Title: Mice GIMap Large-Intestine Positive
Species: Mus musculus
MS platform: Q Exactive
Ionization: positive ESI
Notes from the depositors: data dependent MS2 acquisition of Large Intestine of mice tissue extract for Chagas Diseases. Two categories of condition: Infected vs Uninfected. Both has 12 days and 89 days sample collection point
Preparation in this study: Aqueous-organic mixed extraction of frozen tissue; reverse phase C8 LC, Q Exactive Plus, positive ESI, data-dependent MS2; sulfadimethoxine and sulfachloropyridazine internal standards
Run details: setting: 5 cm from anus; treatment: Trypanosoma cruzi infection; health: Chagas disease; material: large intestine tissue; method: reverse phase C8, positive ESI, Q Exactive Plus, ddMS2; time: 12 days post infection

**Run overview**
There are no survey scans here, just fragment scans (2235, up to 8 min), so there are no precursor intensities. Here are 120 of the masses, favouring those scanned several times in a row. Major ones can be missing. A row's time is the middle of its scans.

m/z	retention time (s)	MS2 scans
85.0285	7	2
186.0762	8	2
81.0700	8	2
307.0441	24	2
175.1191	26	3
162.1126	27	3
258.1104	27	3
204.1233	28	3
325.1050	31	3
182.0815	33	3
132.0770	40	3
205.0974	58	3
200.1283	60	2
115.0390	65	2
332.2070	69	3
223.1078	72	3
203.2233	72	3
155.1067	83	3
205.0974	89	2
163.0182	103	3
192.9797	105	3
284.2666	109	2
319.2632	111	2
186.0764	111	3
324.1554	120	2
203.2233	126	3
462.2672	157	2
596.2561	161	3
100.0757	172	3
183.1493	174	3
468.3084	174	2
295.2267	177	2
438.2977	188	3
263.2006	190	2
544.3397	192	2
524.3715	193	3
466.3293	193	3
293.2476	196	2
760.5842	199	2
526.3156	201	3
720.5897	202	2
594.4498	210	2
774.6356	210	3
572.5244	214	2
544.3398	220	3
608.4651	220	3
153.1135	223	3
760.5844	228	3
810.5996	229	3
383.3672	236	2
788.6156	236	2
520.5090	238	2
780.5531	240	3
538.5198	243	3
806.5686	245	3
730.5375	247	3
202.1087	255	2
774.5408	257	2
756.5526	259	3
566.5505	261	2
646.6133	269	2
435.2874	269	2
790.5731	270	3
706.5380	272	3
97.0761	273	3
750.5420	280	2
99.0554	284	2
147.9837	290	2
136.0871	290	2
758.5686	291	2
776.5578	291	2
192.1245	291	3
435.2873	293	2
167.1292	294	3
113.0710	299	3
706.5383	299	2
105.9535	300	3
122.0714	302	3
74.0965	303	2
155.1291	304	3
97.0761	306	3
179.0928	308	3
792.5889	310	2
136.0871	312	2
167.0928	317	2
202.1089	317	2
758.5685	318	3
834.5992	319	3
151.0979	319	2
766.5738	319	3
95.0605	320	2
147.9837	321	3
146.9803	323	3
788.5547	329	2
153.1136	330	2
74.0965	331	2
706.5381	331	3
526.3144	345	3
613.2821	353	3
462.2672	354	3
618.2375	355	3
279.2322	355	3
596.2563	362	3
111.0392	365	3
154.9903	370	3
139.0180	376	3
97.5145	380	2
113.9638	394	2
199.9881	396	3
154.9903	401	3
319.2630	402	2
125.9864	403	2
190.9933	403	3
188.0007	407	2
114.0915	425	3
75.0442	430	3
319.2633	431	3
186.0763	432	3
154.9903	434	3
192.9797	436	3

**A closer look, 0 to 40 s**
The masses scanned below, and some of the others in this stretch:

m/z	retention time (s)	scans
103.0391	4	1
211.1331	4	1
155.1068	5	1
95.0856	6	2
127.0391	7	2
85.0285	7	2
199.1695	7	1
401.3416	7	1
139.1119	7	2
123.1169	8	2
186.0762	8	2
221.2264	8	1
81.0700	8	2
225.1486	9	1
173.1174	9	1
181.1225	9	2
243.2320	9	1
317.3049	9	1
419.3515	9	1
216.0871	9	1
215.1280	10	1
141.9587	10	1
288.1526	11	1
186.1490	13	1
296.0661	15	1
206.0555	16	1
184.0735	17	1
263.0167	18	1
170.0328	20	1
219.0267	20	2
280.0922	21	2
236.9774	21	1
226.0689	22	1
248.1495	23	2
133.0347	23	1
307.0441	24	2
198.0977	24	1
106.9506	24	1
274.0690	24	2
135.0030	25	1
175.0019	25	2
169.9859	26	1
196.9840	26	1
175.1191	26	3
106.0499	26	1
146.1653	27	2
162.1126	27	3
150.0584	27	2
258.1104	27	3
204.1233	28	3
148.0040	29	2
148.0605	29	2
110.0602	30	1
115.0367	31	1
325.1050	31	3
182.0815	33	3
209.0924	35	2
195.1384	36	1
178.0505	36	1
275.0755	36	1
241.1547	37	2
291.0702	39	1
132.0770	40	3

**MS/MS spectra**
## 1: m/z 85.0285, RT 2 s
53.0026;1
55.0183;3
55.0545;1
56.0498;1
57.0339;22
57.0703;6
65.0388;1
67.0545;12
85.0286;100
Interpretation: Composition C4H5O2+; not identified further. May be an in-source fragment. Estimated probability 0.97.
Peak formulas, by exact mass: 53.0026 C3HO+ | 55.0183 C3H3O+ | 57.0339 C3H5O+ | 85.0286 C4H5O2+ (precursor)

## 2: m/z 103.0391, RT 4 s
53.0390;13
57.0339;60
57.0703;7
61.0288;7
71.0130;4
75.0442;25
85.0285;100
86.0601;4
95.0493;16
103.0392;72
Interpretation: Ion C4H7O3+, likely [M+H]+ of C4H6O3; structure open. Estimated probability 0.99.
Peak formulas, by exact mass: 57.0339 C3H5O+ | 61.0288 C2H5O2+ | 71.0130 C3H3O2+ | 75.0442 C3H7O2+ | 85.0285 C4H5O2+ | 103.0392 C4H7O3+ (precursor)
Ranked candidates for C4H6O3 [M+H]+: 12% 2-Oxobutyric acid, CCC(=O)C(=O)O | 10% 3-hydroxy-2-methoxyprop-2-enal, COC(C=O)=CO | 5% Methyl pyruvate, COC(=O)C(C)=O | 4% Acetoacetic acid, CC(=O)CC(=O)O | 69% other

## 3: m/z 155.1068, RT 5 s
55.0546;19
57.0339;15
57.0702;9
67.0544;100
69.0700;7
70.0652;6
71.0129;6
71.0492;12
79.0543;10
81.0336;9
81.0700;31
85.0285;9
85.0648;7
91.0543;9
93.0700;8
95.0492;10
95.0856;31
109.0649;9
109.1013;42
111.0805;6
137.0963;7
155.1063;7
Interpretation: Ion C9H15O2+, likely [M+H]+ of C9H14O2; structure open. Estimated probability 0.85.
Peak formulas, by exact mass: 55.0546 C4H7+ | 57.0339 C3H5O+ | 57.0702 C4H9+ | 67.0544 C5H7+ | 69.0700 C5H9+ | 71.0129 C3H3O2+ | 71.0492 C4H7O+ | 79.0543 C6H7+ | 81.0336 C5H5O+ | 81.0700 C6H9+ | 85.0285 C4H5O2+ | 85.0648 C5H9O+ | 91.0543 C7H7+ | 93.0700 C7H9+ | 95.0492 C6H7O+ | 95.0856 C7H11+ | 109.0649 C7H9O+ | 109.1013 C8H13+ | 111.0805 C7H11O+ | 137.0963 C9H13O+ | 155.1063 C9H15O2+ (precursor)

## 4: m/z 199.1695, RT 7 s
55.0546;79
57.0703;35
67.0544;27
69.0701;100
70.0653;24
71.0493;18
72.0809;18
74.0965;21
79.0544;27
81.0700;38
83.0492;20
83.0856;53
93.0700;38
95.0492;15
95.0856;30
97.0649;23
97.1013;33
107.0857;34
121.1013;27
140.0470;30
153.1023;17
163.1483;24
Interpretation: The ion is best explained as C12H23O2+.
Peak formulas, by exact mass: 55.0546 C4H7+ | 57.0703 C4H9+ | 67.0544 C5H7+ | 69.0701 C5H9+ | 71.0493 C4H7O+ | 79.0544 C6H7+ | 81.0700 C6H9+ | 83.0492 C5H7O+ | 83.0856 C6H11+ | 93.0700 C7H9+ | 95.0492 C6H7O+ | 95.0856 C7H11+ | 97.0649 C6H9O+ | 97.1013 C7H13+ | 107.0857 C8H11+ | 121.1013 C9H13+ | 163.1483 C12H19+

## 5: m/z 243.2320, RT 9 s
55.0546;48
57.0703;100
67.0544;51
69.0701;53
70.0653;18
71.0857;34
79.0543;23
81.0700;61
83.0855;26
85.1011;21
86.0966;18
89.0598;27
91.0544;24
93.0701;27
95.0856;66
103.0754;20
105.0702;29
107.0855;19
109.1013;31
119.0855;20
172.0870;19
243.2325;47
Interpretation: Formula only (level 4): C15H30O2, [M+H]+.
Peak formulas, by exact mass: 55.0546 C4H7+ | 57.0703 C4H9+ | 67.0544 C5H7+ | 69.0701 C5H9+ | 71.0857 C5H11+ | 79.0543 C6H7+ | 81.0700 C6H9+ | 83.0855 C6H11+ | 85.1011 C6H13+ | 93.0701 C7H9+ | 95.0856 C7H11+ | 103.0754 C5H11O2+ | 107.0855 C8H11+ | 109.1013 C8H13+ | 243.2325 C15H31O2+ (precursor)

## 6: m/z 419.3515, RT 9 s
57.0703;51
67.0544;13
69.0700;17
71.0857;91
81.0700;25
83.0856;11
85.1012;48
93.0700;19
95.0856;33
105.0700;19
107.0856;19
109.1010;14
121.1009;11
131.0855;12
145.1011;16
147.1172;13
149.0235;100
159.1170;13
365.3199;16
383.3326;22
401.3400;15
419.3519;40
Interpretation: Ion C27H47O3+, likely [M+H]+ of C27H46O3; structure open. Estimated probability 0.77. Class: Steroids and steroid derivatives.
Peak formulas, by exact mass: 57.0703 C4H9+ | 67.0544 C5H7+ | 69.0700 C5H9+ | 71.0857 C5H11+ | 81.0700 C6H9+ | 83.0856 C6H11+ | 85.1012 C6H13+ | 93.0700 C7H9+ | 95.0856 C7H11+ | 105.0700 C8H9+ | 107.0856 C8H11+ | 109.1010 C8H13+ | 121.1009 C9H13+ | 131.0855 C10H11+ | 145.1011 C11H13+ | 147.1172 C11H15+ | 159.1170 C12H15+ | 365.3199 C27H41+ | 383.3326 C27H43O+ | 419.3519 C27H47O3+ (precursor)
Ranked candidates for C27H46O3 [M+H]+: 25% 7alpha,25-dihydroxycholesterol, CC(CCCC(C)(C)O)C1CCC2C3C(O)C=C4CC(O)CCC4(C)C3CCC12C | 8% CC(C)CCCC(C)C1CCC2C3CC(=O)C4CC(O)C(O)CC4(C)C3CCC12C | 7% CC(C)CCCC(C)C1CCC2C3CC4OC45C(O)C(O)CCC5(C)C3CCC12C | 6% CC(C)CCCC(C)C1CCC2C3C(O)C=C4CC(O)C(O)CC4(C)C3CCC12C | 5% CC(C)CCCC(C)C1CCC2C3CC(=O)C4C(O)C(O)CCC4(C)C3CCC12C | 49% other

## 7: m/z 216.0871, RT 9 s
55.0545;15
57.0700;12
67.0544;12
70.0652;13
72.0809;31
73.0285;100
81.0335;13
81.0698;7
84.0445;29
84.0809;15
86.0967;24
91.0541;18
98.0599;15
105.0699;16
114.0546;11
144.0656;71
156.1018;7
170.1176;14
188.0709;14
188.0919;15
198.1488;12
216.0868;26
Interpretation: Composition C9H14NO5+; not identified further. Estimated probability 0.99.
Peak formulas, by exact mass: 55.0545 C4H7+ | 57.0700 C4H9+ | 67.0544 C5H7+ | 70.0652 C4H8N+ | 72.0809 C4H10N+ | 73.0285 C3H5O2+ | 81.0335 C5H5O+ | 81.0698 C6H9+ | 84.0445 C4H6NO+ | 84.0809 C5H10N+ | 86.0967 C5H12N+ | 91.0541 C7H7+ | 98.0599 C5H8NO+ | 105.0699 C8H9+ | 114.0546 C5H8NO2+ | 144.0656 C6H10NO3+ | 188.0919 C8H14NO4+ | 216.0868 C9H14NO5+ (precursor)

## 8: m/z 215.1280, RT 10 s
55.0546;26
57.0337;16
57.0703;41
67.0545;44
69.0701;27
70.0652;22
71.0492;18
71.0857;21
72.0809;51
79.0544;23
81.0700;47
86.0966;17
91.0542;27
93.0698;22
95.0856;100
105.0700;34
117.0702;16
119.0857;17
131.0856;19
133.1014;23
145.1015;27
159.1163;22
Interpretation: Losses from the precursor: C6H10O4 to 69.0701. Small ions: 95.0856 C7H11+, 93.0698 C7H9+, 86.0966 C5H12N+, 81.0700 C6H9+, 79.0544 C6H7+, 72.0809 C4H10N+, 71.0857 C5H11+, 71.0492 C4H7O+, 70.0652 C4H8N+, 69.0701 C5H9+, 67.0545 C5H7+, 57.0703 C4H9+, 57.0337 C3H5O+, 55.0546 C4H7+. Possible markers: 86.0966 (leucine or isoleucine immonium), 70.0652 (proline immonium).

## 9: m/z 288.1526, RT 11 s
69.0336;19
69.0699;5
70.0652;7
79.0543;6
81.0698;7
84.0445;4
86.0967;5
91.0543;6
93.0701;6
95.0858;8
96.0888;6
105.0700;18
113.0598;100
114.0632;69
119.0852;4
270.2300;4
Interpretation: Tentatively C=C(C)C(=O)OCCOCCOCCOC(=O)C(=C)C (C14H22O6, [M+H]+). The selected precursor is its M+1 isotope peak. Estimated probability 0.54.

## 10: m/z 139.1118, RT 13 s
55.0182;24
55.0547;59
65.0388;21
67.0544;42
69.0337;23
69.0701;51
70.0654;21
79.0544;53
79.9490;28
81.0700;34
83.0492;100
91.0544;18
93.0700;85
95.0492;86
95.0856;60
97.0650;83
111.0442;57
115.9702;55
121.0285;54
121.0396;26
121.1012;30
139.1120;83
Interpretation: Level 4: C9H15O+.
Peak formulas, by exact mass: 55.0182 C3H3O+ | 55.0547 C4H7+ | 65.0388 C5H5+ | 67.0544 C5H7+ | 69.0337 C4H5O+ | 69.0701 C5H9+ | 79.0544 C6H7+ | 81.0700 C6H9+ | 83.0492 C5H7O+ | 91.0544 C7H7+ | 93.0700 C7H9+ | 95.0492 C6H7O+ | 95.0856 C7H11+ | 97.0650 C6H9O+ | 121.1012 C9H13+ | 139.1120 C9H15O+ (precursor)

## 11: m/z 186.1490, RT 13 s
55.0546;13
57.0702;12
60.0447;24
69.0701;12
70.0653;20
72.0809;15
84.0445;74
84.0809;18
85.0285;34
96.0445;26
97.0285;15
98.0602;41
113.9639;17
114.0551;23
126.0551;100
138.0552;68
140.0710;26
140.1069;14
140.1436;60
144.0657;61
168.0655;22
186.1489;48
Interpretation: Composition C10H20NO2+; not identified further. A better scan would help confirm this. Estimated probability 0.95.
Peak formulas, by exact mass: 55.0546 C4H7+ | 57.0702 C4H9+ | 60.0447 C2H6NO+ | 69.0701 C5H9+ | 70.0653 C4H8N+ | 72.0809 C4H10N+ | 84.0445 C4H6NO+ | 84.0809 C5H10N+ | 85.0285 C4H5O2+ | 96.0445 C5H6NO+ | 97.0285 C5H5O2+ | 98.0602 C5H8NO+ | 114.0551 C5H8NO2+ | 140.1069 C8H14NO+ | 140.1436 C9H18N+ | 186.1489 C10H20NO2+ (precursor)

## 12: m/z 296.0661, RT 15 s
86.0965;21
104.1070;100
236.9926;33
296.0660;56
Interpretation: [M+K]+ of C8H20NO6P: Glycero-3-phosphocholine, C[N+](C)(C)CCOP(=O)([O-])OCC(O)CO. Estimated probability 0.95. Class: Glycerophospholipids.
Peak formulas, by exact mass: 86.0965 C5H12N+ | 104.1070 C5H14NO+ choline | 236.9926 C5H11KO6P+ | 296.0660 C8H20KNO6P+ (precursor)
Ranked candidates for C8H20NO6P [M+K]+: 95% Glycero-3-phosphocholine, C[N+](C)(C)CCOP(=O)([O-])OCC(O)CO | 5% other

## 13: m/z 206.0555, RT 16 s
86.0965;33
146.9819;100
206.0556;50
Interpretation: Likely Phosphocholine, C[N+](C)(C)CCOP(=O)([O-])O (C5H14NO4P, [M+Na]+). Estimated probability 0.90. Class: Organic phosphoric acids and derivatives.
Peak formulas, by exact mass: 86.0965 C5H12N+ | 146.9819 C2H5NaO4P+ | 206.0556 C5H14NNaO4P+ (precursor)
Ranked candidates for C5H14NO4P [M+Na]+: 90% Phosphocholine, C[N+](C)(C)CCOP(=O)([O-])O | 10% other

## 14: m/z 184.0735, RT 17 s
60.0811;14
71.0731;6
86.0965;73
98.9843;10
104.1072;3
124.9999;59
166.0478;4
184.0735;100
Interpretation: Appears at about the same time as scan 13, and the two masses fit one molecule, C5H14NO4P, as [M+Na]+ there and [M+H]+ here. That would make the ion C5H15NO4P+.
Peak formulas, by exact mass: 60.0811 C3H10N+ | 86.0965 C5H12N+ | 98.9843 H4O4P+ | 104.1072 C5H14NO+ | 124.9999 C2H6O4P+ | 184.0735 C5H15NO4P+ (precursor)
Ranked candidates for C5H14NO4P [M]+: 48% Phosphocholine, C[N+](C)(C)CCOP(=O)([O-])O | 52% other

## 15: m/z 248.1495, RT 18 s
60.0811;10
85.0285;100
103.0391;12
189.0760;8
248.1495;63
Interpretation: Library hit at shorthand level: CAR 4:0;O | C11H21NO5 | [M+H]+. Compound class: acylcarnitine.
Peak formulas, by exact mass: 60.0811 C3H10N+ | 85.0285 C4H5O2+ | 103.0391 C4H7O3+ | 189.0760 C8H13O5+ | 248.1495 C11H22NO5+ (precursor)

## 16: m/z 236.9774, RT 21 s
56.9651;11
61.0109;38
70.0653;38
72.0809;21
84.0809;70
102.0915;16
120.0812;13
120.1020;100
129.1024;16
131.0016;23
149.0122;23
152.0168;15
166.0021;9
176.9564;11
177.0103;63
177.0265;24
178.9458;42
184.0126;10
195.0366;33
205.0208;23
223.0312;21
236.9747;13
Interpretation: Losses from the precursor: C2H4O2 to 176.9564.

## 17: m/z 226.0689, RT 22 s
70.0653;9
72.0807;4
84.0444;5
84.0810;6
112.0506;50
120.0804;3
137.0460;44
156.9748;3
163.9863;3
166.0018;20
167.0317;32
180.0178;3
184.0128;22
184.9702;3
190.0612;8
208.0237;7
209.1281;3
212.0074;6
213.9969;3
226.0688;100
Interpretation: Best ion formula, uncertain: C8H13NNaO5+. A better scan would help confirm this.

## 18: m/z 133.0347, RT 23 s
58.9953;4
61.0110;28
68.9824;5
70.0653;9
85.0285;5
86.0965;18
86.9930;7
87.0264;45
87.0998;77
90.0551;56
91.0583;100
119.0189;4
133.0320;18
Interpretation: No annotation.

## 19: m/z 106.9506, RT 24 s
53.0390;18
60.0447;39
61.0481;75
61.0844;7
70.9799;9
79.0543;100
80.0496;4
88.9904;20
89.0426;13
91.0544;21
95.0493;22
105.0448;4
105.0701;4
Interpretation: No confident match or formula.

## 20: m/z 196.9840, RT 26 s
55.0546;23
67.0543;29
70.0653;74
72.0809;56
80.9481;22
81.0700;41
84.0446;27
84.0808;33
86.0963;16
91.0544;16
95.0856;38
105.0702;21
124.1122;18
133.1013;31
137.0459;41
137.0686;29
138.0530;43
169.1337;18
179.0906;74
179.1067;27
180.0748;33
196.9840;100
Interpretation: Unassigned.

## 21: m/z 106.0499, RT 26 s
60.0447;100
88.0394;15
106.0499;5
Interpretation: Likely SERINE, NC(CO)C(=O)O (C3H7NO3, [M+H]+). Estimated probability 0.72. Class: Carboxylic acids and derivatives.
Peak formulas, by exact mass: 60.0447 C2H6NO+ | 88.0394 C3H6NO2+ | 106.0499 C3H8NO3+ (precursor)
Ranked candidates for C3H7NO3 [M+H]+: 72% SERINE, NC(CO)C(=O)O | 28% other

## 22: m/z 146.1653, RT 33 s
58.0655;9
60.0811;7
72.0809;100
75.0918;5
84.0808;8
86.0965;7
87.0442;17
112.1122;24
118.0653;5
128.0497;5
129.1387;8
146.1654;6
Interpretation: [M+H]+, C7H19N3, NCCCCNCCCN, spermidine [level 2].
Peak formulas, by exact mass: 58.0655 C3H8N+ | 72.0809 C4H10N+ | 75.0918 C3H11N2+ | 129.1387 C7H17N2+ | 146.1654 C7H20N3+ (precursor)

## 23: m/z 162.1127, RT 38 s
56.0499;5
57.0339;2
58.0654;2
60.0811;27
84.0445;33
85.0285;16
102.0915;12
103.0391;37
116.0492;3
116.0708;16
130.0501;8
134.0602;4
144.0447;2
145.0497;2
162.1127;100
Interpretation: Composition C7H16NO3+; not identified further. Estimated probability 1.00. Class: Organonitrogen compounds.
Peak formulas, by exact mass: 56.0499 C3H6N+ | 57.0339 C3H5O+ | 58.0654 C3H8N+ | 60.0811 C3H10N+ | 84.0445 C4H6NO+ | 85.0285 C4H5O2+ | 102.0915 C5H12NO+ | 103.0391 C4H7O3+ | 116.0708 C5H10NO2+ | 162.1127 C7H16NO3+ (precursor)

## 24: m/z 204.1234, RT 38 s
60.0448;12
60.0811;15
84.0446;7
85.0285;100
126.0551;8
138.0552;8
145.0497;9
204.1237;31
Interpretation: C9H17NO4, [M+H]+: Acetylcarnitine or an isomer (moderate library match). CC(=O)OC(CC(=O)[O-])C[N+](C)(C)C Shorthand CAR 2:0. (Fatty Acyls).
Peak formulas, by exact mass: 60.0811 C3H10N+ | 85.0285 C4H5O2+ | 145.0497 C6H9O4+ | 204.1237 C9H18NO4+ (precursor)

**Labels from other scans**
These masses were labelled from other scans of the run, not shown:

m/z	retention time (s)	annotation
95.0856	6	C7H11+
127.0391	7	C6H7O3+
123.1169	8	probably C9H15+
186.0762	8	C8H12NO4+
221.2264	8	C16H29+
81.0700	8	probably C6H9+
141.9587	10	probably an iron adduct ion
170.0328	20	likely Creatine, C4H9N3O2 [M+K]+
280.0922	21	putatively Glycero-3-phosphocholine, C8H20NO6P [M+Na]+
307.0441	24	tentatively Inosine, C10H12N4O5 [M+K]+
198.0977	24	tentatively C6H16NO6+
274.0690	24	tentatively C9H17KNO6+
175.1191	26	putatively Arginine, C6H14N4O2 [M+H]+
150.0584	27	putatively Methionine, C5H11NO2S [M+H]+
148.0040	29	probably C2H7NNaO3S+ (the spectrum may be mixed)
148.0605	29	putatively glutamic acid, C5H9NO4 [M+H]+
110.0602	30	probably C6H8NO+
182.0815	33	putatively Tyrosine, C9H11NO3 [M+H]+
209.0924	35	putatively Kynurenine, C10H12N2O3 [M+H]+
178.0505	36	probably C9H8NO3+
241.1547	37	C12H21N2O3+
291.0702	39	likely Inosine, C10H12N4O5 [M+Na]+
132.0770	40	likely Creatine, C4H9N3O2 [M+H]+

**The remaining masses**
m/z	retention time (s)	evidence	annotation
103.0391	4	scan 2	probably C4H6O3 [M+H]+
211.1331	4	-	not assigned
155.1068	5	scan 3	probably C9H14O2 [M+H]+
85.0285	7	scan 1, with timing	probably [M+H-H2O]+ of the molecule that gives 103.0391 (C4H6O3)
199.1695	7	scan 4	C12H23O2+
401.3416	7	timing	probably [M+H-H2O]+ of the molecule that gives 419.3515 (C27H46O3)
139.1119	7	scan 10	C9H15O+
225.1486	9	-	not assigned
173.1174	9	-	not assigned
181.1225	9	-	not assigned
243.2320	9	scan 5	probably C15H30O2 [M+H]+
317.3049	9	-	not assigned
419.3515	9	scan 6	probably C27H46O3 [M+H]+
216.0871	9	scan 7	C9H14NO5+
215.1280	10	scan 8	not assigned
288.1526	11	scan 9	perhaps an isotope peak of C14H23O6+
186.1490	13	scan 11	probably C10H20NO2+
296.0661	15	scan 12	Glycero-3-phosphocholine, C8H20NO6P [M+K]+
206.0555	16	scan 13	likely Phosphocholine, C5H14NO4P [M+Na]+
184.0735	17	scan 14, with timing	probably [M+H]+ of the molecule that gives 206.0555 (likely Phosphocholine)
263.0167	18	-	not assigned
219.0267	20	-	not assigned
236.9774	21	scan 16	not assigned
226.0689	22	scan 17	tentatively C8H13NNaO5+
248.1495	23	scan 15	putatively CAR 4:0;O, C11H21NO5 [M+H]+
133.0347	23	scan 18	not assigned
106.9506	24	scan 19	not assigned
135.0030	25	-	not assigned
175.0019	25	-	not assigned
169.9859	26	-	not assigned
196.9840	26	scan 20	not assigned
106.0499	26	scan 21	likely SERINE, C3H7NO3 [M+H]+
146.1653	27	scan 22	putatively spermidine, C7H19N3 [M+H]+
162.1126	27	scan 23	C7H16NO3+
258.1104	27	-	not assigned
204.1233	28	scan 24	tentatively Acetylcarnitine or an isomer, C9H17NO4 [M+H]+
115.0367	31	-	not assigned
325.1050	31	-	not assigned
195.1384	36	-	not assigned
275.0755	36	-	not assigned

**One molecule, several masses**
- At 4 s, 2 masses probably come from one molecule, C4H6O3: 103.0391 [M+H]+ and 85.0285 [M+H-H2O]+.
- At 9 s, 2 masses probably come from one molecule, C27H46O3: 419.3515 [M+H]+ and 401.3416 [M+H-H2O]+.
- At 16 s, 2 masses probably come from one molecule, likely Phosphocholine (C5H14NO4P): 206.0555 [M+Na]+ and 184.0735 [M+H]+.